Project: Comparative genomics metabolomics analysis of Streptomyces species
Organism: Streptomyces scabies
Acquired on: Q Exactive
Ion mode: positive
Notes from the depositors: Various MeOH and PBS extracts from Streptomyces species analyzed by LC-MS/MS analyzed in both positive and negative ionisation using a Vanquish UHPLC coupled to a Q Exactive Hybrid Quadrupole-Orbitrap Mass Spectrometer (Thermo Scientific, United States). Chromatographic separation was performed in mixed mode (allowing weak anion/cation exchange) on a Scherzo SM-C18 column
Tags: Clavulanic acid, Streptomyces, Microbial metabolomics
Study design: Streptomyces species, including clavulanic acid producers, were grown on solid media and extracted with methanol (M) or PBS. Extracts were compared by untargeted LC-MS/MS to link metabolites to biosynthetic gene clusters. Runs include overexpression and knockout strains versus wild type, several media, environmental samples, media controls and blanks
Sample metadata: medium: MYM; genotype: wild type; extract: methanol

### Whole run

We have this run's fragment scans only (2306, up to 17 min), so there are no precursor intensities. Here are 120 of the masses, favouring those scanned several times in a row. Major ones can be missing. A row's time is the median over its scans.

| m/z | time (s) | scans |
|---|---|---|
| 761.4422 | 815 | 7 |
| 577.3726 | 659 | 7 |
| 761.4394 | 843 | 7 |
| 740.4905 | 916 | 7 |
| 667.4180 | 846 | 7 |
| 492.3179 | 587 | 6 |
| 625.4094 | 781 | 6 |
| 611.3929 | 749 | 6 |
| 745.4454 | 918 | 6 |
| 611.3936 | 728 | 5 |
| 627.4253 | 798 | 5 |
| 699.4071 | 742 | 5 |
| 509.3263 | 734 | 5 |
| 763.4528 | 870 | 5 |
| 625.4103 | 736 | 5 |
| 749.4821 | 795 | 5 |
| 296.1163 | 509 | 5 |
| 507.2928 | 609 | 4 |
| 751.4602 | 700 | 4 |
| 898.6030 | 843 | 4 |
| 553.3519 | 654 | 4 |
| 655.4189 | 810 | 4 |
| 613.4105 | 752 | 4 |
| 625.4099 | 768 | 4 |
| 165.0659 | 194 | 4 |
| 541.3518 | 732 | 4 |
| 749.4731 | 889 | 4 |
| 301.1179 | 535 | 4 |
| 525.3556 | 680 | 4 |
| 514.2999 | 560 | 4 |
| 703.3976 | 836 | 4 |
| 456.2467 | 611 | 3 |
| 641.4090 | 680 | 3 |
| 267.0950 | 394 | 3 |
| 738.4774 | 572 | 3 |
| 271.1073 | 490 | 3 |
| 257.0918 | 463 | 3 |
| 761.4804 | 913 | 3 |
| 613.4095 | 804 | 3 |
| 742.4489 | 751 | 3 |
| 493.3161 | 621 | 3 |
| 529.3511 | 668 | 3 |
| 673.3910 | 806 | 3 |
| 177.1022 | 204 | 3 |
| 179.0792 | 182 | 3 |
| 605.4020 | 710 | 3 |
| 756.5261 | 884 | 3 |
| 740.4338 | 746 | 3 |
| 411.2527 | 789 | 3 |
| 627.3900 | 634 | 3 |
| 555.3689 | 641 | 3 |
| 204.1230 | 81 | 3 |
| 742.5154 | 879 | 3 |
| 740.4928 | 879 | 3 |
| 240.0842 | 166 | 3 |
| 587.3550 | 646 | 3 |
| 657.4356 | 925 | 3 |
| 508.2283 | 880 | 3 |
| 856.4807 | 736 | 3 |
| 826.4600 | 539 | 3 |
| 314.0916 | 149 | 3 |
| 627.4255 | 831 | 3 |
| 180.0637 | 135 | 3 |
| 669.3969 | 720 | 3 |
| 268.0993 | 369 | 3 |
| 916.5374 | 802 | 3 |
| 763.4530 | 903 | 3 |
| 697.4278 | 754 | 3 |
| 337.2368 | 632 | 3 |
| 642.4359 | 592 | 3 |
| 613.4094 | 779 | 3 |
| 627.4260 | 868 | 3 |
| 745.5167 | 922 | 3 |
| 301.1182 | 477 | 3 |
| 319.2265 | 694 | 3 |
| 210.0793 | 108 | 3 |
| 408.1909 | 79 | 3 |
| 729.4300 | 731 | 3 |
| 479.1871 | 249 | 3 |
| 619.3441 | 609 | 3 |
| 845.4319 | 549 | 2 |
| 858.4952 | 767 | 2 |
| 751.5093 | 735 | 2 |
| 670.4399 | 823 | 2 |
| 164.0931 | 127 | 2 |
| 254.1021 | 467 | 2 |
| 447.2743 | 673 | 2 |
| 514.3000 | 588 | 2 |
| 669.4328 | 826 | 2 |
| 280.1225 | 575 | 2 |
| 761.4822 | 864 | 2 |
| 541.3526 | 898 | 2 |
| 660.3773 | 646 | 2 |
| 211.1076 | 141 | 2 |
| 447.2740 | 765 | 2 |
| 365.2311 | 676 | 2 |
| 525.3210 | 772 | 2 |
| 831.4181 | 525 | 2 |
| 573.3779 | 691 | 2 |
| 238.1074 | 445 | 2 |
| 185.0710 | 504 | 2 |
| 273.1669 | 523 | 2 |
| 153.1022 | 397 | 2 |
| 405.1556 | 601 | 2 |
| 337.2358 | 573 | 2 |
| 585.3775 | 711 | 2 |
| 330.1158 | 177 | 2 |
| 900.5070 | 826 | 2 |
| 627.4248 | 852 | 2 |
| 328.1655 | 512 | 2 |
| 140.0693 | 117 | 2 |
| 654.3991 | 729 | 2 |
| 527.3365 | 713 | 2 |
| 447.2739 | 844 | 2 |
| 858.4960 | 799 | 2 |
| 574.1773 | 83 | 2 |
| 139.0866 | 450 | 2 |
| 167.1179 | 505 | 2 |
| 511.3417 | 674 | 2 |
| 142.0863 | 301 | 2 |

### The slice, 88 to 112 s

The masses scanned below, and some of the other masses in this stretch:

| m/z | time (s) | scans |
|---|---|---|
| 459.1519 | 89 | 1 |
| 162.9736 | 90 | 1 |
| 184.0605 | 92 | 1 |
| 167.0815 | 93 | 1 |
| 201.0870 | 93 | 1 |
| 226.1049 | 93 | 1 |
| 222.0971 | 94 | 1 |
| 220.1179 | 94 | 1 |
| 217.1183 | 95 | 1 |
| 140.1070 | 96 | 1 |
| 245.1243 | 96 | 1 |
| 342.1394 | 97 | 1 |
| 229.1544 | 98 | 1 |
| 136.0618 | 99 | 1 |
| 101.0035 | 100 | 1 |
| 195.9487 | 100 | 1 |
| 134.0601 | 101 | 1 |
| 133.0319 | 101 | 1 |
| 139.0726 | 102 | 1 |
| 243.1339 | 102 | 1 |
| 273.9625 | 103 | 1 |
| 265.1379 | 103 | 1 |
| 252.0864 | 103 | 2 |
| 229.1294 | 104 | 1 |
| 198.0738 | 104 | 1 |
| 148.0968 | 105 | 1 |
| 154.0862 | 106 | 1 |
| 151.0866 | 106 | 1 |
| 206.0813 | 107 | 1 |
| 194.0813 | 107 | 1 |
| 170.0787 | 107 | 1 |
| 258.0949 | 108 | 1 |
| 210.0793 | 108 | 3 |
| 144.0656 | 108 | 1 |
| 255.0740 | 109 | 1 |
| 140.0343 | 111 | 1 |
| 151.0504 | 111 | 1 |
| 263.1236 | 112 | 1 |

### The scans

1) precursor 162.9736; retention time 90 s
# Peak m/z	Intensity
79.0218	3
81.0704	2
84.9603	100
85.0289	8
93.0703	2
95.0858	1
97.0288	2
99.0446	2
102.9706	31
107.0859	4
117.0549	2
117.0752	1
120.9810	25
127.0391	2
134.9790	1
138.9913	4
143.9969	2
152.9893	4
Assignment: Reads as calcium adduct ion (CaC3H7O3S+). Confidence 0.65.

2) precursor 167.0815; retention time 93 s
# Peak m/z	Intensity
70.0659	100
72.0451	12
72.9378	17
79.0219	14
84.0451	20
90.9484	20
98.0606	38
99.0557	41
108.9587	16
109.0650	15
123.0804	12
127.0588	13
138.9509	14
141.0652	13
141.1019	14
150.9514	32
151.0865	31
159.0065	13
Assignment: Ion C8H11N2O2+, likely [M+H]+ of C8H10N2O2; structure open. This scan alone may not settle the call. Confidence 0.79.
Peaks:
  70.0659 C4H8N+ (C4H3NO2 lost)
  72.0451 C3H6NO+ (C5H5NO lost)
  84.0451 C4H6NO+ (C4H5NO lost)
  98.0606 C5H8NO+ (C3H3NO lost)
  99.0557 C4H7N2O+ (C4H4O lost)
  109.0650 C7H9O+ (CH2N2O lost)
  141.0652 C6H9N2O2+ (C2H2 lost)

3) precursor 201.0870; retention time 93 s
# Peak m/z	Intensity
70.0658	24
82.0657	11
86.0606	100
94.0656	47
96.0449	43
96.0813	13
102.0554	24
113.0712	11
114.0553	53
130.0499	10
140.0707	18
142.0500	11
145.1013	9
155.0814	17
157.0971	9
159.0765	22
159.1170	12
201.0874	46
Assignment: Composition C8H13N2O4+; not identified further. Confidence 0.99.
Peaks:
  70.0658 C4H8N+
  82.0657 C5H8N+
  86.0606 C4H8NO+
  94.0656 C6H8N+
  96.0449 C5H6NO+
  96.0813 C6H10N+
  102.0554 C4H8NO2+ (C4H5NO2 lost)
  113.0712 C5H9N2O+ (C3H4O3 lost)
  114.0553 C5H8NO2+ (C3H5NO2 lost)
  130.0499 C5H8NO3+ (C3H5NO lost)
  140.0707 C7H10NO2+ (CH3NO2 lost)
  142.0500 C6H8NO3+ (C2H5NO lost)
  155.0814 C7H11N2O2+ (CH2O2 lost)
  157.0971 C7H13N2O2+ (CO2 lost)
  159.0765 C6H11N2O3+ (C2H2O lost)
  201.0874 C8H13N2O4+ precursor
Structure candidates for C8H12N2O4 [M+H]+, most likely first:
  NC(CC1CN2C(=O)CC2O1)C(=O)O 16%
  something else 84%

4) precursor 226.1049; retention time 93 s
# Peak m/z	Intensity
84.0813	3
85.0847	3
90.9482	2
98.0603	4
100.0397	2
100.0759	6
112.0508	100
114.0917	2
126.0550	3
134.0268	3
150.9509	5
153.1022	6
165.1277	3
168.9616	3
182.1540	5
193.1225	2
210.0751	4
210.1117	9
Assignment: Ion formula probably C9H17NNaO4+. This scan alone may not settle the call.

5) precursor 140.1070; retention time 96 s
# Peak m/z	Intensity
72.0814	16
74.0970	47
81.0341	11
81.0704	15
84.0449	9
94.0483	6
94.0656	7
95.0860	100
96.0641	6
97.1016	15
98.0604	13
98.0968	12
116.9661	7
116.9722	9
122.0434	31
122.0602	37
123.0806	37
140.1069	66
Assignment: Ion C8H14NO+, likely [M+H]+ of C8H13NO; structure open. Confidence 0.84.
Peaks:
  72.0814 C4H10N+ (C4H4O lost)
  74.0970 C4H12N+ (C4H2O lost)
  81.0341 C5H5O+ (C3H9N lost)
  81.0704 C6H9+ (C2H5NO lost)
  84.0449 C4H6NO+ (C4H8 lost)
  94.0656 C6H8N+ (C2H6O lost)
  95.0860 C7H11+ (CH3NO lost)
  97.1016 C7H13+ (HNCO lost)
  98.0604 C5H8NO+ (C3H6 lost)
  98.0968 C6H12N+ (C2H2O lost)
  123.0806 C8H11O+ (NH3 lost)
  140.1069 C8H14NO+ precursor

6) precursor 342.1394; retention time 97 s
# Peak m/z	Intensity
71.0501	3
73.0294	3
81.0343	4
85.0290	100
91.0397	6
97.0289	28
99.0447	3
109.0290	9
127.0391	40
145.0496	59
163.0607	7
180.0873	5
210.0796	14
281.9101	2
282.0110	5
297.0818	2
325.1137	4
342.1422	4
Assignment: Ion C12H24NO10+, likely [M+NH4]+ of C12H20O10; structure open. Confidence 0.99.
Peaks:
  85.0290 C4H5O2+
  91.0397 C3H7O3+
  97.0289 C5H5O2+
  109.0290 C6H5O2+
  127.0391 C6H7O3+
  145.0496 C6H9O4+
  163.0607 C6H11O5+
  180.0873 C6H14NO5+
  342.1422 C12H24NO10+ precursor
Structure candidates for C12H20O10 [M+NH4]+, most likely first:
  OCC1OC(OC2(CO)OC3COC2C3O)C(O)C(O)C1O 5%
  OCC1OC(OC2C3COC(O3)C(O)C2O)C(O)C(O)C1O 5%
  OCC1OC2OC3C(OC(CO)C(O)C3O)OC2C(O)C1O 4%
  something else 86%

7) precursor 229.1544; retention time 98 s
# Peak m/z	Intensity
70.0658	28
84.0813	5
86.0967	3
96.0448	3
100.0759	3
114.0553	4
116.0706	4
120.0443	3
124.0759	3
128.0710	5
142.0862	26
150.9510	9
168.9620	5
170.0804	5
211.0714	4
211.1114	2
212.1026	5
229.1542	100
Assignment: Ion formula probably C11H21N2O3+. Confidence 0.57.
Peaks:
  70.0658 C4H8N+
  84.0813 C5H10N+
  86.0967 C5H12N+
  96.0448 C5H6NO+
  100.0759 C5H10NO+
  114.0553 C5H8NO2+
  116.0706 C5H10NO2+
  120.0443 C7H6NO+
  124.0759 C7H10NO+
  128.0710 C6H10NO2+
  142.0862 C7H12NO2+ (C4H9NO lost)
  229.1542 C11H21N2O3+ precursor

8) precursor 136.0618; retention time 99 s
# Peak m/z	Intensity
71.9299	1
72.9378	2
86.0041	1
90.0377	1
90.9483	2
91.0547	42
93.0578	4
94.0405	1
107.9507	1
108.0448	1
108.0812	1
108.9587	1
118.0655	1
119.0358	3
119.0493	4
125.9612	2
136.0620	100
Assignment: Composition C5H6N5+; not identified further.

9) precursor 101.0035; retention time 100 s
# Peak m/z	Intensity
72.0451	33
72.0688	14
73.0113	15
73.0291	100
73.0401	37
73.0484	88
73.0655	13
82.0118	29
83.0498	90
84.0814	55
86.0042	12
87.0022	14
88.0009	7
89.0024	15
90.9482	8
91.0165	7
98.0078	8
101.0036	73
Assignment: No annotation.

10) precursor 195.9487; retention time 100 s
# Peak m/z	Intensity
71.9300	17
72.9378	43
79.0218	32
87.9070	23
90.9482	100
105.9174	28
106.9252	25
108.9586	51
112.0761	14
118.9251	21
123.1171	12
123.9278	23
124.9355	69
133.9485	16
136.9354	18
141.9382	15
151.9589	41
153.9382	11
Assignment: Reads as inorganic or metal-containing ion. Confidence 0.80.

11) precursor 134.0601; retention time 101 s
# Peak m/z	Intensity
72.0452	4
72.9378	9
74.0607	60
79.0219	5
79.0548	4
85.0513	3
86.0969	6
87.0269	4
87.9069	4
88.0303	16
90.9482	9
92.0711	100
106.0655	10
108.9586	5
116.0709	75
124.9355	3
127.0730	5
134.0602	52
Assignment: Ion formula probably C8H8NO+. Some main peaks are unassigned, so the spectrum may be mixed.

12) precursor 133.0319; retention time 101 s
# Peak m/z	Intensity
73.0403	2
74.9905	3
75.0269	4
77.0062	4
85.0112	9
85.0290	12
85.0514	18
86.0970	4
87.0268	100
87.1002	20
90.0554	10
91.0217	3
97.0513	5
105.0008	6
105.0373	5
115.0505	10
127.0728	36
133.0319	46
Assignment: Ion C5H9O2S+, likely [M+H]+ of C5H8O2S; structure open. Confidence 0.92.
Peaks:
  75.0269 C3H7S+ (C2H2O2 lost)
  85.0112 C4H5S+ (CH4O2 lost)
  85.0290 C4H5O2+ (CH4S lost)
  87.0268 C4H7S+ (CH2O2 lost)
  105.0008 C3H5O2S+ (C2H4 lost)
  105.0373 C4H9OS+ (CO lost)
  133.0319 C5H9O2S+ precursor
Structure candidates for C5H8O2S [M+H]+, most likely first:
  3-methylsulfanyloxolan-2-one, CSC1CCOC1=O 49%
  C=CCOC(=O)SC (in silico) 4%
  something else 47%

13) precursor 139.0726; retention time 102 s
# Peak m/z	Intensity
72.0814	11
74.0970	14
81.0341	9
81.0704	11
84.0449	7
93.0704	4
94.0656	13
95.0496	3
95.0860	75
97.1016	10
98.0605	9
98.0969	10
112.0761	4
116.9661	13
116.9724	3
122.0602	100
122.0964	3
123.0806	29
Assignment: Ion formula probably C4H7N6+. The call may need more than this one scan. Some main peaks are unassigned, so the spectrum may be mixed.

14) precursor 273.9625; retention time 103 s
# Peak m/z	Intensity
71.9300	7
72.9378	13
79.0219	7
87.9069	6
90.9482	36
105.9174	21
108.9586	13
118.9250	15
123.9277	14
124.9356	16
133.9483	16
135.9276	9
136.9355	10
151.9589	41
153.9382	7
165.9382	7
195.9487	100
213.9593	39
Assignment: Reads as inorganic or metal-containing ion. Confidence 0.80.

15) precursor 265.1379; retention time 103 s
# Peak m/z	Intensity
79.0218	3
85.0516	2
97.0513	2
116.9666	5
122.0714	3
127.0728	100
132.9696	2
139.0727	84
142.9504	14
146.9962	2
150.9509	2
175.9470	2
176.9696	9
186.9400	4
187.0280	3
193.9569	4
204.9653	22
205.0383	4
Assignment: Tentatively Nc1nc(N)nc(NCNc2nc(N)nc(N)n2)n1 (C7H12N12, [M+H]+). This scan alone may not settle the call. Confidence 0.59.
Structure candidates for C7H12N12 [M+H]+, most likely first:
  Nc1nc(N)nc(NCNc2nc(N)nc(N)n2)n1 59%
  something else 41%

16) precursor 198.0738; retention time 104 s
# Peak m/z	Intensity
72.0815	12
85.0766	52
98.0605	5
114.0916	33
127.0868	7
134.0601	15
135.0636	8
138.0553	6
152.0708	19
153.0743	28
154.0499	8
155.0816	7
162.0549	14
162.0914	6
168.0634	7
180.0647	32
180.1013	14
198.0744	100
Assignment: Ion formula probably C7H13NNaO4+. Another ion of the same compound would help confirm this.

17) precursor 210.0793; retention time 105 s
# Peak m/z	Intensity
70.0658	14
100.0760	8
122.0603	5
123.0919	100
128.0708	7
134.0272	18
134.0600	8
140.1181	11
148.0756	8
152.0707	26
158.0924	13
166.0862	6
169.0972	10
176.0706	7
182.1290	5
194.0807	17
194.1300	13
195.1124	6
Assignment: Composition C7H16NO4S+; not identified further. This scan alone may not settle the call. Some main peaks are unassigned, so the spectrum may be mixed.

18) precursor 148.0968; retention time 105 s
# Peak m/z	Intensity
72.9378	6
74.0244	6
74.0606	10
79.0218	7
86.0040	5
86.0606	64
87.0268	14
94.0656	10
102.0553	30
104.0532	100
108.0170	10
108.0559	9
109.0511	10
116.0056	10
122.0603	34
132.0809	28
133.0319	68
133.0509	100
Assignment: Composition C6H14NO3+; not identified further. Some main peaks are unassigned, so the spectrum may be mixed.

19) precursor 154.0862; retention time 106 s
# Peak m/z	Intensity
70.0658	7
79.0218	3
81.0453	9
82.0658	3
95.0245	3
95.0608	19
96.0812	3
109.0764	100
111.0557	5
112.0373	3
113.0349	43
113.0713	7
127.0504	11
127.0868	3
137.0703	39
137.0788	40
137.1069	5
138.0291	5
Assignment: Ion formula probably C8H12NO2+. Some main peaks are unassigned, so the spectrum may be mixed.

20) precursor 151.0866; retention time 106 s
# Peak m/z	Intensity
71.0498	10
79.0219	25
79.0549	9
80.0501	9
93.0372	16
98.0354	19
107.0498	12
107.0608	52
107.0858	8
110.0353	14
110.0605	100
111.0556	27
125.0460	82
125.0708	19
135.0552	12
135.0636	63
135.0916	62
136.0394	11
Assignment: Ion formula probably C8H11N2O+.

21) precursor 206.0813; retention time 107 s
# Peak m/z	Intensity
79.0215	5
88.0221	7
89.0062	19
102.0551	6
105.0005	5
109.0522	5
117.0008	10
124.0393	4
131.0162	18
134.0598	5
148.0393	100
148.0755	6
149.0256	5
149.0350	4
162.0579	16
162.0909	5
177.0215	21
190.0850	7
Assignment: Ion formula probably C11H12NO3+. Confidence 0.63.
Peaks:
  102.0551 C4H8NO2+
  134.0598 C8H8NO+ (C3H4O2 lost)
  148.0393 C8H6NO2+ (C3H6O lost)
  148.0755 C9H10NO+ (C2H2O2 lost)
  162.0909 C10H12NO+ (CO2 lost)

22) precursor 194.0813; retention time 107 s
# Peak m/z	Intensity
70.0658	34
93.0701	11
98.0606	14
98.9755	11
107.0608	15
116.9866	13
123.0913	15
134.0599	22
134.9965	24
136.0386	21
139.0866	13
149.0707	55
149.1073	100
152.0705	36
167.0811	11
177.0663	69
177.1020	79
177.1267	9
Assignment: Composition C10H12NO3+; not identified further. This scan alone may not settle the call. Some main peaks are unassigned, so the spectrum may be mixed.

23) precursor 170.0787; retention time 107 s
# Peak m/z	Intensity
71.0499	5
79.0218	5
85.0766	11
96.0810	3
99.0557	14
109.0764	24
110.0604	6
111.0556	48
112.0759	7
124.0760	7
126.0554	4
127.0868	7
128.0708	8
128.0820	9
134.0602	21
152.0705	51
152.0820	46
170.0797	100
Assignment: Composition C4H8N7O+; not identified further. This scan alone may not settle the call.

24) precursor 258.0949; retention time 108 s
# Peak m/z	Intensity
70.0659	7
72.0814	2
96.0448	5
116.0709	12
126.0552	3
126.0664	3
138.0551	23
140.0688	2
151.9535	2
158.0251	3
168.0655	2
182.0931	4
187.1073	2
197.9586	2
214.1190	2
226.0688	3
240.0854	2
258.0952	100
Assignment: Likely Methyl 2-acetamido-2-deoxy-glucopyranoside, COC1OC(CO)C(O)C(O)C1NC(C)=O (C9H17NO6, [M+Na]+). This scan alone may not settle the call. Confidence 0.75.
Peaks:
  70.0659 C4H8N+
  72.0814 C4H10N+
  96.0448 C5H6NO+
  116.0709 C5H10NO2+
  126.0552 C6H8NO2+
  138.0551 C7H8NO2+
  140.0688 C5H11NNaO2+
  168.0655 C8H10NO3+
  226.0688 C8H13NNaO5+ (CH4O lost)
  240.0854 C9H15NNaO5+ (H2O lost)
  258.0952 C9H17NNaO6+ precursor
Structure candidates for C9H17NO6 [M+Na]+, most likely first:
  Methyl 2-acetamido-2-deoxy-glucopyranoside, COC1OC(CO)C(O)C(O)C1NC(C)=O 75%
  something else 25%

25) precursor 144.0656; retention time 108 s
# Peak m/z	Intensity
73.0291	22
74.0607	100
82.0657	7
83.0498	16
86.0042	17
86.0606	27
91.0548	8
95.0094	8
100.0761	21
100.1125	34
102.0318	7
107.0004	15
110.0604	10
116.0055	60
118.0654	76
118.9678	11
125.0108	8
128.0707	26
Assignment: Composition C6H10NO3+; not identified further. This scan alone may not settle the call.

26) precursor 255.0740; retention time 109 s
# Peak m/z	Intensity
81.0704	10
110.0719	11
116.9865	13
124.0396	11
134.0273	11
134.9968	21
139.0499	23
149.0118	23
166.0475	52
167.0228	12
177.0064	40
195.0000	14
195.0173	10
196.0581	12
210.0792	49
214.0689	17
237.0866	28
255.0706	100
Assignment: Fragments with one fitting formula: 139.0499 C6H7N2O2+, 124.0396 C6H6NO2+, 110.0719 C5H8N3+, 81.0704 C6H9+. Commonly read as 110.0719 (histidine immonium), though other structures fit.

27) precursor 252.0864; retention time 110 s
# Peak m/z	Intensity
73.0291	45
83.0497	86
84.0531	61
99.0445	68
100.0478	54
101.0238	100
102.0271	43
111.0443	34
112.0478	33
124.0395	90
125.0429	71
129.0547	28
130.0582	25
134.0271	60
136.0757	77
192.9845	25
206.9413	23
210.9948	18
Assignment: Ion C12H14NO5+, likely [M+H]+ of C12H13NO5; structure open. This scan alone may not settle the call. Confidence 0.78.
Peaks:
  73.0291 C3H5O2+
  83.0497 C5H7O+
  99.0445 C5H7O2+
  101.0238 C4H5O3+
  111.0443 C6H7O2+
  124.0395 C6H6NO2+
  129.0547 C6H9O3+
  136.0757 C8H10NO+

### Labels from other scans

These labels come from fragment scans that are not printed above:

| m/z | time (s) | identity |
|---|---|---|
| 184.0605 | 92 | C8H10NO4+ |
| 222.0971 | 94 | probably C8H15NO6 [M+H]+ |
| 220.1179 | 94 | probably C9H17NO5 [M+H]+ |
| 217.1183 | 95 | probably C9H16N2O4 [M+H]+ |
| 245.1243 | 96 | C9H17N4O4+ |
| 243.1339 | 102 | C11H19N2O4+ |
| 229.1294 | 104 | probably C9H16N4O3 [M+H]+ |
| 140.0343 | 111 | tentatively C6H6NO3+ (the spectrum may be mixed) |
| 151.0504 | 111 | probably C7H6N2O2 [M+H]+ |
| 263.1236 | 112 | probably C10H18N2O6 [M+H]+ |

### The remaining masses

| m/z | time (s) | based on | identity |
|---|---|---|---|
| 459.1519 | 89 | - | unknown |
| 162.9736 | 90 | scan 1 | probably a calcium adduct ion |
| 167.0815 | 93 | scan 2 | probably C8H10N2O2 [M+H]+ |
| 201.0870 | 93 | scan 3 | C8H13N2O4+ |
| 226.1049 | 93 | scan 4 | tentatively C9H17NNaO4+ |
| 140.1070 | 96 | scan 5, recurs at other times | probably C8H13NO [M+H]+ (perhaps background, or a peak's tail) |
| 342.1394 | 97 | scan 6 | probably C12H20O10 [M+NH4]+ |
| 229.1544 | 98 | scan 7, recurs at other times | tentatively C11H21N2O3+ (perhaps background, or a peak's tail) |
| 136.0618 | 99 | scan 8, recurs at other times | probably C5H6N5+ (perhaps background, or a peak's tail) |
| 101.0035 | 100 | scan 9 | unknown |
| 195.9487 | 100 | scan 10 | probably an inorganic or metal-containing ion |
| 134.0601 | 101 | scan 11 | tentatively C8H8NO+ (the spectrum may be mixed) |
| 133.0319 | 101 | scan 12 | probably C5H8O2S [M+H]+ |
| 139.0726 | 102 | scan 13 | tentatively C4H7N6+ (the spectrum may be mixed) |
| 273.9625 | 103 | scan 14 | probably an inorganic or metal-containing ion |
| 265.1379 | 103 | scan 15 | tentatively Nc1nc(N)nc(NCNc2nc(N)nc(N)n2)n1, C7H12N12 [M+H]+, usually a lab contaminant |
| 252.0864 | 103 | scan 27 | probably C12H13NO5 [M+H]+ |
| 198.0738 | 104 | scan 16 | tentatively C7H13NNaO4+ |
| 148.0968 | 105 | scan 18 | probably C6H14NO3+ (the spectrum may be mixed) |
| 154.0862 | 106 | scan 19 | tentatively C8H12NO2+ (the spectrum may be mixed) |
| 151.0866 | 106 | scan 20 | tentatively C8H11N2O+ |
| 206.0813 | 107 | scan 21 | tentatively C11H12NO3+ |
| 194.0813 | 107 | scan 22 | probably C10H12NO3+ (the spectrum may be mixed) |
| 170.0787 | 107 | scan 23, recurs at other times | probably C4H8N7O+ (perhaps background, or a peak's tail) |
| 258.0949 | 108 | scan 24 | likely Methyl 2-acetamido-2-deoxy-glucopyranoside, C9H17NO6 [M+Na]+ |
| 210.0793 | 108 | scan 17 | probably C7H16NO4S+ (the spectrum may be mixed) |
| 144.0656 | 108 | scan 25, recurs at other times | probably C6H10NO3+ (perhaps background, or a peak's tail) |
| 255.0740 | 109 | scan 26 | unknown |